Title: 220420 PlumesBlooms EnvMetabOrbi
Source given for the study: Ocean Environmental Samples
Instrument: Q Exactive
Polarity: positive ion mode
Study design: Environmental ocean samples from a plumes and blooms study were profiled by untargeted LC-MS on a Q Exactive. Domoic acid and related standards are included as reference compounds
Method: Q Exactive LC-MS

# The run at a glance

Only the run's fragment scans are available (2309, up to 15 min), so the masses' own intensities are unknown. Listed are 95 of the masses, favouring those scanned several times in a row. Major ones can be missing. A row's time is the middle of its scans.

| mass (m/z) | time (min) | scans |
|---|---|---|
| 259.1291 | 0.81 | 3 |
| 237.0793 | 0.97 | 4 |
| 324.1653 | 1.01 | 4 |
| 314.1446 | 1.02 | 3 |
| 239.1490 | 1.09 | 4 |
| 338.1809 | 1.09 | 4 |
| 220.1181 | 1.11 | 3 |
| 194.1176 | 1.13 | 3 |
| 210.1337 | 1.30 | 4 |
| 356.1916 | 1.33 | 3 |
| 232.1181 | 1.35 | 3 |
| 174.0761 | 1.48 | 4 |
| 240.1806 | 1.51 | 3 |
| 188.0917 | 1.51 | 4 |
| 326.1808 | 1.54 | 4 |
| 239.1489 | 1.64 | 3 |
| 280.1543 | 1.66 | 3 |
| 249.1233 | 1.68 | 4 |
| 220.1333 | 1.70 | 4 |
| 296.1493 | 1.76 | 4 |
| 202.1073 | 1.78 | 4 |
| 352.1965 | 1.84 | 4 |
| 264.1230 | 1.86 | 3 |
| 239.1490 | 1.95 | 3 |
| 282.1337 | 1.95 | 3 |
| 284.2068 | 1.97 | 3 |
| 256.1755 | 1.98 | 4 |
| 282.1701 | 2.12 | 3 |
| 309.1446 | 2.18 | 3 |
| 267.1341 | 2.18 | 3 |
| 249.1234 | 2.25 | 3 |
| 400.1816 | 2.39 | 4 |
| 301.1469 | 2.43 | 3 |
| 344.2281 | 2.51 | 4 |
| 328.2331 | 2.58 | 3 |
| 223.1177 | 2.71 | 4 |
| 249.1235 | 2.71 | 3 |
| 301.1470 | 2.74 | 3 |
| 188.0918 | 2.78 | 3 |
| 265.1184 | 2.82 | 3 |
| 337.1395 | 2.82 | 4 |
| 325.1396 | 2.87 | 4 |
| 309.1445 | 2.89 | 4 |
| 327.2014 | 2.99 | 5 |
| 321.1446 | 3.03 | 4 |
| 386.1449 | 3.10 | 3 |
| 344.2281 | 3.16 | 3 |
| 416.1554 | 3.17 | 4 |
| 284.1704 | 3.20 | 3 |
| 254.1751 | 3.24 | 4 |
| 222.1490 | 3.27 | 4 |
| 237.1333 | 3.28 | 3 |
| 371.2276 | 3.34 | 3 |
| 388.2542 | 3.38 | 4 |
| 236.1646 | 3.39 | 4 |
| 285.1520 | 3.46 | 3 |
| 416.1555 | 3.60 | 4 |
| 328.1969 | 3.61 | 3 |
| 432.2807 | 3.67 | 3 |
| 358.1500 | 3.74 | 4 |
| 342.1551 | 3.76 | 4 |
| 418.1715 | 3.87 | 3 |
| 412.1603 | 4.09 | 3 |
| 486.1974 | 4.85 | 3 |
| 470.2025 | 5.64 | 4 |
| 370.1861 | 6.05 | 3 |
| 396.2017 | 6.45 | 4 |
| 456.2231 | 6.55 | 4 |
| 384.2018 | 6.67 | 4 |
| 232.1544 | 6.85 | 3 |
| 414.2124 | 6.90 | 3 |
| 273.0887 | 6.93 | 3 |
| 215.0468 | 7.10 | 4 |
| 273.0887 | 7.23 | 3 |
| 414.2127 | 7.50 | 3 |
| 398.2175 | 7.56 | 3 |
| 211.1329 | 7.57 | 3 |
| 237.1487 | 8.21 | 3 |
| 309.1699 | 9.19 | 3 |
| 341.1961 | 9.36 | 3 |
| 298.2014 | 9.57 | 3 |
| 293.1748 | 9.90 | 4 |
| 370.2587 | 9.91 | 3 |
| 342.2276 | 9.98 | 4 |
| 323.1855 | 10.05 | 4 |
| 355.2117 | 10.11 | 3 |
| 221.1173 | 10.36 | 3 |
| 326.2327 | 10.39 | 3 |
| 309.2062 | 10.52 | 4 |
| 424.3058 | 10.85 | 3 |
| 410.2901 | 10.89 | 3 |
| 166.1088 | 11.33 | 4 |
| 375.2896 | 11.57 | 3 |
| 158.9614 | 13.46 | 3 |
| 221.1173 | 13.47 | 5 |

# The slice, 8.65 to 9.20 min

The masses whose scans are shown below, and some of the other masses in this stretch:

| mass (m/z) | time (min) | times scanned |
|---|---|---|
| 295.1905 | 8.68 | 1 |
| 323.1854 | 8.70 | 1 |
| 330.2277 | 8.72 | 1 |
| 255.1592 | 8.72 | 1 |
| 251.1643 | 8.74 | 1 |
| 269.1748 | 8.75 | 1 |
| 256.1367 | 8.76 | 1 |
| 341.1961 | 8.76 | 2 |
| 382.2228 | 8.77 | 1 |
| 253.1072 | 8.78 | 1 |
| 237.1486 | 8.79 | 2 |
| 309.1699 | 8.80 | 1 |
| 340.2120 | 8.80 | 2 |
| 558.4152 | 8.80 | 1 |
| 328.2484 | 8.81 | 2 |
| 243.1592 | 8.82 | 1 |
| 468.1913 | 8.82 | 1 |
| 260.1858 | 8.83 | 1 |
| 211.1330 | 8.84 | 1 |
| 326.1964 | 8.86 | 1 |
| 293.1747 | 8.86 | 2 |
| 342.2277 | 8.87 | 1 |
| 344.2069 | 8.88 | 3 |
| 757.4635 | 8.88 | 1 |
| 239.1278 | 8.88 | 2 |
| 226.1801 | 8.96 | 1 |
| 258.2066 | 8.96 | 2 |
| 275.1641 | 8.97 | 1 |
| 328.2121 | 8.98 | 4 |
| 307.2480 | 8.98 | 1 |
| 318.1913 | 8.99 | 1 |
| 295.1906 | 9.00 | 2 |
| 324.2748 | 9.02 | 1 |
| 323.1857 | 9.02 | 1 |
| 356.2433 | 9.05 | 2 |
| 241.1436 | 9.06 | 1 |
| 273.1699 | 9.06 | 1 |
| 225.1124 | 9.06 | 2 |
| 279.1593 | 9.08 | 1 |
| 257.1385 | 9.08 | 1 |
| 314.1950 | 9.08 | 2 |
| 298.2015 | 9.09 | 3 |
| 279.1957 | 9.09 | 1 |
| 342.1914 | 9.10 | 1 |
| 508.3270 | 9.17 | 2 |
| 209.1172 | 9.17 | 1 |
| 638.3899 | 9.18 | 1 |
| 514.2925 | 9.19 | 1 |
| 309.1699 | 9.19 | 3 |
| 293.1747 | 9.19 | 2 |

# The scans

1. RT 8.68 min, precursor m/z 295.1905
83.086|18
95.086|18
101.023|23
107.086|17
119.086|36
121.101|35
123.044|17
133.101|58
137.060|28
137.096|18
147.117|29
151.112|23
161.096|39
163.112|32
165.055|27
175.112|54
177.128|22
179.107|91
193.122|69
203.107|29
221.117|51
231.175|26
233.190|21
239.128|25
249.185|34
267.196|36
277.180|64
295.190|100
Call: The ion is C17H27O4+.
Fragment ions: 83.086 C6H11+ | 95.086 C7H11+ | 101.023 C4H5O3+ | 107.086 C8H11+ | 119.086 C9H11+ | 121.101 C9H13+ | 123.044 C7H7O2+ | 133.101 C10H13+ | 137.060 C8H9O2+ | 137.096 C9H13O+ | 147.117 C11H15+ | 151.112 C10H15O+ | 161.096 C11H13O+ | 163.112 C11H15O+ | 165.055 C9H9O3+ | 175.112 C12H15O+ | 177.128 C12H17O+ | 179.107 C11H15O2+ | 193.122 C12H17O2+ | 221.117 C13H17O3+ | 231.175 C16H23O+ | 233.190 C16H25O+ | 239.128 C13H19O4+ | 249.185 C16H25O2+ | 267.196 C16H27O3+ | 277.180 C17H25O3+ | 295.190 precursor

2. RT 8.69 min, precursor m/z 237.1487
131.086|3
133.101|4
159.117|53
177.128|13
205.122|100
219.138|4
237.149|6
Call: The ion is C14H21O3+.
Fragment ions: 159.117 C12H15+ | 177.128 C12H17O+ | 205.122 C13H17O2+ | 237.149 precursor

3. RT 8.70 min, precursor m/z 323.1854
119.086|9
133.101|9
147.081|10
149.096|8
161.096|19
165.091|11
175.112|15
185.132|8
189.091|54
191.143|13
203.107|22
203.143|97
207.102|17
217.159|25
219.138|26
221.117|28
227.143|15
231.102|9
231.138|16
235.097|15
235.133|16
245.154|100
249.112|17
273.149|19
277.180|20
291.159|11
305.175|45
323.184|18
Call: The ion is C18H27O5+.
Fragment ions: 119.086 C9H11+ | 133.101 C10H13+ | 147.081 C10H11O+ | 149.096 C10H13O+ | 161.096 C11H13O+ | 165.091 C10H13O2+ | 175.112 C12H15O+ | 185.132 C14H17+ | 189.091 C12H13O2+ | 191.143 C13H19O+ | 203.107 C13H15O2+ | 203.143 C14H19O+ | 207.102 C12H15O3+ | 217.159 C15H21O+ | 219.138 C14H19O2+ | 221.117 C13H17O3+ | 227.143 C16H19O+ | 231.138 C15H19O2+ | 235.097 C13H15O4+ | 235.133 C14H19O3+ | 245.154 C16H21O2+ | 249.112 C14H17O4+ | 273.149 C17H21O3+ | 277.180 C17H25O3+ | 291.159 C17H23O4+ | 305.175 C18H25O4+ | 323.184 precursor

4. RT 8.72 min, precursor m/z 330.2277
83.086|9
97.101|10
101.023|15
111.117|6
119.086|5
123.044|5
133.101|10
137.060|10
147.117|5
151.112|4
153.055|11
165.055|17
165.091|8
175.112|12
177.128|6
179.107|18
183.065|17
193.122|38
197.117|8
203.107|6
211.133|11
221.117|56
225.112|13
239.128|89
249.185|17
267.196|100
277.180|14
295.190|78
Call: Ion C17H32NO5+, likely [M+NH4]+ of C17H28O5; structure open.
Fragment ions: 83.086 C6H11+ | 97.101 C7H13+ | 101.023 C4H5O3+ | 111.117 C8H15+ | 119.086 C9H11+ | 123.044 C7H7O2+ | 133.101 C10H13+ | 137.060 C8H9O2+ | 147.117 C11H15+ | 151.112 C10H15O+ | 153.055 C8H9O3+ | 165.055 C9H9O3+ | 165.091 C10H13O2+ | 175.112 C12H15O+ | 177.128 C12H17O+ | 179.107 C11H15O2+ | 197.117 C11H17O3+ | 211.133 C12H19O3+ | 249.185 C16H25O2+ | 267.196 C16H27O3+ | 277.180 C17H25O3+ | 295.190 C17H27O4+

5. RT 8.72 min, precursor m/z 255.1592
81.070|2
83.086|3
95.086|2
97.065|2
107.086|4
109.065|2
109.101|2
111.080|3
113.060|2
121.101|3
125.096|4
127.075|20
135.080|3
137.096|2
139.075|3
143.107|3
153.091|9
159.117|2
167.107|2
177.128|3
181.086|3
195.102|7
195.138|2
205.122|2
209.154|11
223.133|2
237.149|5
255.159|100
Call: The ion is C14H23O4+.
Fragment ions: 81.070 C6H9+ | 83.086 C6H11+ | 95.086 C7H11+ | 97.065 C6H9O+ | 107.086 C8H11+ | 109.065 C7H9O+ | 109.101 C8H13+ | 111.080 C7H11O+ | 113.060 C6H9O2+ | 121.101 C9H13+ | 125.096 C8H13O+ | 127.075 C7H11O2+ | 135.080 C9H11O+ | 137.096 C9H13O+ | 139.075 C8H11O2+ | 143.107 C8H15O2+ | 153.091 C9H13O2+ | 159.117 C12H15+ | 167.107 C10H15O2+ | 177.128 C12H17O+ | 181.086 C10H13O3+ | 195.102 C11H15O3+ | 195.138 C12H19O2+ | 205.122 C13H17O2+ | 209.154 C13H21O2+ | 223.133 C13H19O3+ | 237.149 C14H21O3+ | 255.159 precursor

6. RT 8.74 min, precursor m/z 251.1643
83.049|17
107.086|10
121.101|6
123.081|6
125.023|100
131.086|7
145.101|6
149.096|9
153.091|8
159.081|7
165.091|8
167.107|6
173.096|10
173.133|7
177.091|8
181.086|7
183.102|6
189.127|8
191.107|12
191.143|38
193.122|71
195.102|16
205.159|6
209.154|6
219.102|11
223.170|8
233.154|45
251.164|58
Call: The ion is C15H23O3+.
Fragment ions: 83.049 C5H7O+ | 107.086 C8H11+ | 121.101 C9H13+ | 123.081 C8H11O+ | 125.023 C6H5O3+ | 131.086 C10H11+ | 145.101 C11H13+ | 149.096 C10H13O+ | 153.091 C9H13O2+ | 165.091 C10H13O2+ | 167.107 C10H15O2+ | 173.096 C12H13O+ | 173.133 C13H17+ | 177.091 C11H13O2+ | 181.086 C10H13O3+ | 183.102 C10H15O3+ | 189.127 C13H17O+ | 191.107 C12H15O2+ | 191.143 C13H19O+ | 193.122 C12H17O2+ | 195.102 C11H15O3+ | 205.159 C14H21O+ | 209.154 C13H21O2+ | 223.170 C14H23O2+ | 233.154 C15H21O2+ | 251.164 precursor

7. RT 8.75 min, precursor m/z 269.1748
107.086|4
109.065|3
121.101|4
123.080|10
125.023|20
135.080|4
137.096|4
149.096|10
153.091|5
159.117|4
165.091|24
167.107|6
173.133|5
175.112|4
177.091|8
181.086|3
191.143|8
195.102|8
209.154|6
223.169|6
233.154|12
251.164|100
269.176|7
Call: Ion C15H25O4+, likely [M+H]+ of C15H24O4; structure open.
Fragment ions: 123.080 C8H11O+ | 125.023 C6H5O3+ | 137.096 C9H13O+ | 149.096 C10H13O+ | 153.091 C9H13O2+ | 165.091 C10H13O2+ | 167.107 C10H15O2+ | 173.133 C13H17+ | 191.143 C13H19O+ | 195.102 C11H15O3+ | 209.154 C13H21O2+ | 223.169 C14H23O2+ | 233.154 C15H21O2+ | 251.164 C15H23O3+ | 269.176 precursor

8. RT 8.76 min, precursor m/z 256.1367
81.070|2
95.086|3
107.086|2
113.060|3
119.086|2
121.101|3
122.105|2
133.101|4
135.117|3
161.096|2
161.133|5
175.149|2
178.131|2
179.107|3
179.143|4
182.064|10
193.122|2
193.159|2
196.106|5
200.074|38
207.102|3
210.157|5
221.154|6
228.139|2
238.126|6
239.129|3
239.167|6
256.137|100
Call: Ion C13H22NO2S+, likely [M+H]+ of C13H21NO2S; structure open.
Fragment ions: 81.070 C6H9+ | 95.086 C7H11+ | 107.086 C8H11+ | 113.060 C6H9O2+ | 119.086 C9H11+ | 121.101 C9H13+ | 133.101 C10H13+ | 135.117 C10H15+ | 161.096 C11H13O+ | 161.133 C12H17+ | 175.149 C13H19+ | 179.107 C11H15O2+ | 179.143 C12H19O+ | 182.064 C9H12NOS+ | 193.122 C12H17O2+ | 193.159 C13H21O+ | 200.074 C9H14NO2S+ | 238.126 C13H20NOS+ | 256.137 precursor

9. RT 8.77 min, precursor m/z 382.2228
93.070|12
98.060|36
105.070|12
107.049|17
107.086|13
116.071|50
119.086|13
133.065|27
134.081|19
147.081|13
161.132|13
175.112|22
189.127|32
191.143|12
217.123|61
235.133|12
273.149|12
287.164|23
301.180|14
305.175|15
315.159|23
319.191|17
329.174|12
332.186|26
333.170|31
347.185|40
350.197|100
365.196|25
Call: The ion is C20H32NO6+.
Fragment ions: 93.070 C7H9+ | 105.070 C8H9+ | 107.049 C7H7O+ | 107.086 C8H11+ | 119.086 C9H11+ | 133.065 C9H9O+ | 147.081 C10H11O+ | 161.132 C12H17+ | 175.112 C12H15O+ | 189.127 C13H17O+ | 191.143 C13H19O+ | 217.123 C14H17O2+ | 235.133 C14H19O3+ | 273.149 C17H21O3+ | 287.164 C18H23O3+ | 301.180 C19H25O3+ | 305.175 C18H25O4+ | 315.159 C19H23O4+ | 319.191 C19H27O4+ | 329.174 C20H25O4+ | 332.186 C19H26NO4+ | 333.170 C19H25O5+ | 347.185 C20H27O5+ | 350.197 C19H28NO5+ | 365.196 C20H29O6+

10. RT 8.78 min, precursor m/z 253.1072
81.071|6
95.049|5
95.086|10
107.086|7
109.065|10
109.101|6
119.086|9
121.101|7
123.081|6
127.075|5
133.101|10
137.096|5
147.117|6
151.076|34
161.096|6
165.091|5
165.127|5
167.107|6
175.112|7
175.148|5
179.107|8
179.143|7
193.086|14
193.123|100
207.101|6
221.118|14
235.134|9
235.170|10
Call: The ion is C13H17O5+.
Fragment ions: 95.049 C6H7O+ | 95.086 C7H11+ | 107.086 C8H11+ | 109.065 C7H9O+ | 109.101 C8H13+ | 119.086 C9H11+ | 121.101 C9H13+ | 123.081 C8H11O+ | 127.075 C7H11O2+ | 133.101 C10H13+ | 137.096 C9H13O+ | 147.117 C11H15+ | 151.076 C9H11O2+ | 161.096 C11H13O+ | 165.091 C10H13O2+ | 165.127 C11H17O+ | 167.107 C10H15O2+ | 175.112 C12H15O+ | 179.107 C11H15O2+ | 193.086 C11H13O3+ | 207.101 C12H15O3+

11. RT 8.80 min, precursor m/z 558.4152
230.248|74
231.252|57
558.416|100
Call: The ion is C34H56NO5+.
Fragment ions: 230.248 C14H32NO+ | 558.416 precursor

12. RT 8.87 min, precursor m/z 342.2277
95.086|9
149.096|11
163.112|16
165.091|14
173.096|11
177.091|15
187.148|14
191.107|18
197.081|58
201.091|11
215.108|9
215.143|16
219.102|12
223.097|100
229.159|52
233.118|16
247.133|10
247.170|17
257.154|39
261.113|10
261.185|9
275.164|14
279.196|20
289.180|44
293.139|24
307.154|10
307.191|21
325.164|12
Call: Ion C18H32NO5+, likely [M+NH4]+ of C18H28O5; structure open.
Fragment ions: 95.086 C7H11+ | 149.096 C10H13O+ | 163.112 C11H15O+ | 165.091 C10H13O2+ | 173.096 C12H13O+ | 177.091 C11H13O2+ | 187.148 C14H19+ | 197.081 C10H13O4+ | 215.143 C15H19O+ | 229.159 C16H21O+ | 247.133 C15H19O3+ | 247.170 C16H23O2+ | 257.154 C17H21O2+ | 261.185 C17H25O2+ | 275.164 C17H23O3+ | 279.196 C17H27O3+ | 289.180 C18H25O3+ | 307.191 C18H27O4+

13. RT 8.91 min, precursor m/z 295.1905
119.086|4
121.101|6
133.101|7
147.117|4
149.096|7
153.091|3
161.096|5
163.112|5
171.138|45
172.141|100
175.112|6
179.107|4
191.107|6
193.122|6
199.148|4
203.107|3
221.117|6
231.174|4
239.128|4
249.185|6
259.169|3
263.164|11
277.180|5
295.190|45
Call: The ion is C17H27O4+.

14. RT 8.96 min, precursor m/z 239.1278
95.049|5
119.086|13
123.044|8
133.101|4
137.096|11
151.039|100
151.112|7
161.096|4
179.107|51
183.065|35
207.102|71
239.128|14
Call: Ion C13H19O4+, likely [M+H]+ of C13H18O4; structure open.
Fragment ions: 95.049 C6H7O+ | 119.086 C9H11+ | 123.044 C7H7O2+ | 133.101 C10H13+ | 137.096 C9H13O+ | 151.039 C8H7O3+ | 151.112 C10H15O+ | 179.107 C11H15O2+ | 183.065 C9H11O4+ | 207.102 C12H15O3+ | 239.128 precursor

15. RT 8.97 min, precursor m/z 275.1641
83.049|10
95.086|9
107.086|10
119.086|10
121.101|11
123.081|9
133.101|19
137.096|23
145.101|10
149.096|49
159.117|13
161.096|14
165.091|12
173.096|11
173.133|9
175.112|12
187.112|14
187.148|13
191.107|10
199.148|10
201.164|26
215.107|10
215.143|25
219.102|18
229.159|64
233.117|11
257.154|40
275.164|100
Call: The ion is C17H23O3+.
Fragment ions: 83.049 C5H7O+ | 95.086 C7H11+ | 107.086 C8H11+ | 119.086 C9H11+ | 121.101 C9H13+ | 123.081 C8H11O+ | 133.101 C10H13+ | 137.096 C9H13O+ | 145.101 C11H13+ | 149.096 C10H13O+ | 159.117 C12H15+ | 161.096 C11H13O+ | 165.091 C10H13O2+ | 173.096 C12H13O+ | 173.133 C13H17+ | 175.112 C12H15O+ | 187.112 C13H15O+ | 187.148 C14H19+ | 191.107 C12H15O2+ | 199.148 C15H19+ | 201.164 C15H21+ | 215.107 C14H15O2+ | 215.143 C15H19O+ | 219.102 C13H15O3+ | 229.159 C16H21O+ | 233.117 C14H17O3+ | 257.154 C17H21O2+ | 275.164 precursor

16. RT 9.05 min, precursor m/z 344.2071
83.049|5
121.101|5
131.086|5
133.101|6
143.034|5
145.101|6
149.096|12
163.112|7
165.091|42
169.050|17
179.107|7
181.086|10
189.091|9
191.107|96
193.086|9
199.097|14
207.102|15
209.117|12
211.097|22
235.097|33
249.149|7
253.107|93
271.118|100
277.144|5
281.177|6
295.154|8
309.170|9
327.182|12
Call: Ion C17H30NO6+, likely [M+NH4]+ of C17H26O6; structure open. Much of the strong signal is not assigned to this ion.

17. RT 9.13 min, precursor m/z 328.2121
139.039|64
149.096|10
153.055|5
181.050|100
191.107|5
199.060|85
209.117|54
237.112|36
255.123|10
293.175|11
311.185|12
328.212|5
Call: Ion C17H30NO5+, likely [M+NH4]+ of C17H26O5; structure open.
Fragment ions: 139.039 C7H7O3+ | 149.096 C10H13O+ | 153.055 C8H9O3+ | 199.060 C9H11O5+ | 209.117 C12H17O3+ | 255.123 C13H19O5+ | 293.175 C17H25O4+ | 311.185 C17H27O5+ | 328.212 precursor

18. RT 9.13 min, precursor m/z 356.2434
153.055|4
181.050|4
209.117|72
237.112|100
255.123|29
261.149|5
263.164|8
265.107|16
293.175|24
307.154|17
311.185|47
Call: Ion C19H34NO5+, likely [M+NH4]+ of C19H30O5; structure open.
Fragment ions: 209.117 C12H17O3+ | 255.123 C13H19O5+ | 261.149 C16H21O3+ | 263.164 C16H23O3+ | 293.175 C17H25O4+ | 311.185 C17H27O5+

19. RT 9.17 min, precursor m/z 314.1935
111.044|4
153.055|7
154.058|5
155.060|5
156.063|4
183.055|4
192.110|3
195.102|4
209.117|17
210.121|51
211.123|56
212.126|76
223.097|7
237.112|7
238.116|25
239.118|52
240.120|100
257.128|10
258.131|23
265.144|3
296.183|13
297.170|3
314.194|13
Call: Precursor loses H2O to 296.183, C4H8 to 258.131. No formula scored well. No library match.

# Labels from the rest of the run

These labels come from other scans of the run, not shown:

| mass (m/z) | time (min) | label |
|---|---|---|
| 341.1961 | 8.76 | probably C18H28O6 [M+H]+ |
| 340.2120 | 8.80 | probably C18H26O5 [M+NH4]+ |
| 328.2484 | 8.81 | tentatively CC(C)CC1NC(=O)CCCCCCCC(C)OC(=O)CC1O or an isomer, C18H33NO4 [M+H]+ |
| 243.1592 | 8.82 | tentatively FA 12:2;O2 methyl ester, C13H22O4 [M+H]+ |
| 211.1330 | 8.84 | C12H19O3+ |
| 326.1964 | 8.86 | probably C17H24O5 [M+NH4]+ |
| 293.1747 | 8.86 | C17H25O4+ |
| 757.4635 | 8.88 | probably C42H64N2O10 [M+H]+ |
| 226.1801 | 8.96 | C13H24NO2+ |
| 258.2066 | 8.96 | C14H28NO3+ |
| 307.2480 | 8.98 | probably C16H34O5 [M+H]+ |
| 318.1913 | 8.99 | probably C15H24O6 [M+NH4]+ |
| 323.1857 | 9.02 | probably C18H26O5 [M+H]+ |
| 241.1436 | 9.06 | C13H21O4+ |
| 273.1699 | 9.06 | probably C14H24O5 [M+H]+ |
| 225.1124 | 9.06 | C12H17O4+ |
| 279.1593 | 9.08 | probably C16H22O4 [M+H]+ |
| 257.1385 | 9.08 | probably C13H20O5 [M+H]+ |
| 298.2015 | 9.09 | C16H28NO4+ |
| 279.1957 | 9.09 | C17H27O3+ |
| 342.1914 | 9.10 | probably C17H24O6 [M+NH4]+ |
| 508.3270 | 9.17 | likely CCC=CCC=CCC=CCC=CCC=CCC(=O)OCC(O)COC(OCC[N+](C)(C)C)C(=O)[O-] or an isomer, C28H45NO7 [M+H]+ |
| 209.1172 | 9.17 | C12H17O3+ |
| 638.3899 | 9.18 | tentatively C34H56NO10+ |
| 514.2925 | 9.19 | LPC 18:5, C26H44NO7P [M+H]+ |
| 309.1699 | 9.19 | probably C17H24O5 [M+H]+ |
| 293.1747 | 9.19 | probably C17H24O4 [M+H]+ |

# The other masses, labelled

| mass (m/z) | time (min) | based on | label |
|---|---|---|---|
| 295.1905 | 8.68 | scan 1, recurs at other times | C17H27O4+ (perhaps background, or a peak's tail) |
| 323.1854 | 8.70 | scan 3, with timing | probably [M+H-H2O]+ of the molecule that gives 341.1961 (C18H28O6) |
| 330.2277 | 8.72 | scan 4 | probably C17H28O5 [M+NH4]+ |
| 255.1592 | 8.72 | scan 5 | C14H23O4+ |
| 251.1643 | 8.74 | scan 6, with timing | probably [M+H-H2O]+ of the molecule that gives 269.1748 (C15H24O4) |
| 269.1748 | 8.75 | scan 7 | probably C15H24O4 [M+H]+ |
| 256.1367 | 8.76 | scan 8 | probably C13H21NO2S [M+H]+ |
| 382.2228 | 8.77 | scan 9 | C20H32NO6+ |
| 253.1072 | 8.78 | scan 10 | C13H17O5+ |
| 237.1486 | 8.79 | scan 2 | C14H21O3+ |
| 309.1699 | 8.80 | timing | probably [M+H]+ of the molecule that gives 326.1964 (C17H24O5) |
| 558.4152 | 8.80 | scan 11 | C34H56NO5+ |
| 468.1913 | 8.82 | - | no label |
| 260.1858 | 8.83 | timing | probably [M+NH4]+ of the molecule that gives 243.1592 (tentatively FA 12:2;O2 methyl ester) |
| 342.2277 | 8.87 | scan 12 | probably C18H28O5 [M+NH4]+ |
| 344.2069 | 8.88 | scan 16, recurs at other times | probably C17H26O6 [M+NH4]+ (the spectrum may be mixed) (perhaps background, or a peak's tail) |
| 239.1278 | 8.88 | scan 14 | probably C13H18O4 [M+H]+ |
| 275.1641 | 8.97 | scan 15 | C17H23O3+ |
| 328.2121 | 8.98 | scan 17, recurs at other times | probably C17H26O5 [M+NH4]+ (perhaps background, or a peak's tail) |
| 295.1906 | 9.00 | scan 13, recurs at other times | probably C17H27O4+ (perhaps background, or a peak's tail) |
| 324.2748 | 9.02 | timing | probably [M+NH4]+ of the molecule that gives 307.2480 (C16H34O5) |
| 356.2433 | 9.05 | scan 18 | probably C19H30O5 [M+NH4]+ |
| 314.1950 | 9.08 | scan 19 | no label |

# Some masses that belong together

- At 8.75 min, 2 masses probably come from one molecule, C15H24O4: 269.1748 [M+H]+ and 251.1643 [M+H-H2O]+.
- At 8.76 min, 2 masses probably come from one molecule, C18H28O6: 341.1961 [M+H]+ and 323.1854 [M+H-H2O]+.
- At 8.82 min, 2 masses probably come from one molecule, tentatively FA 12:2;O2 methyl ester (C13H22O4): 243.1592 [M+H]+ and 260.1858 [M+NH4]+.
- At 8.86 min, 2 masses probably come from one molecule, C17H24O5: 326.1964 [M+NH4]+ and 309.1699 [M+H]+.
- At 8.98 min, 2 masses probably come from one molecule, C16H34O5: 307.2480 [M+H]+ and 324.2748 [M+NH4]+.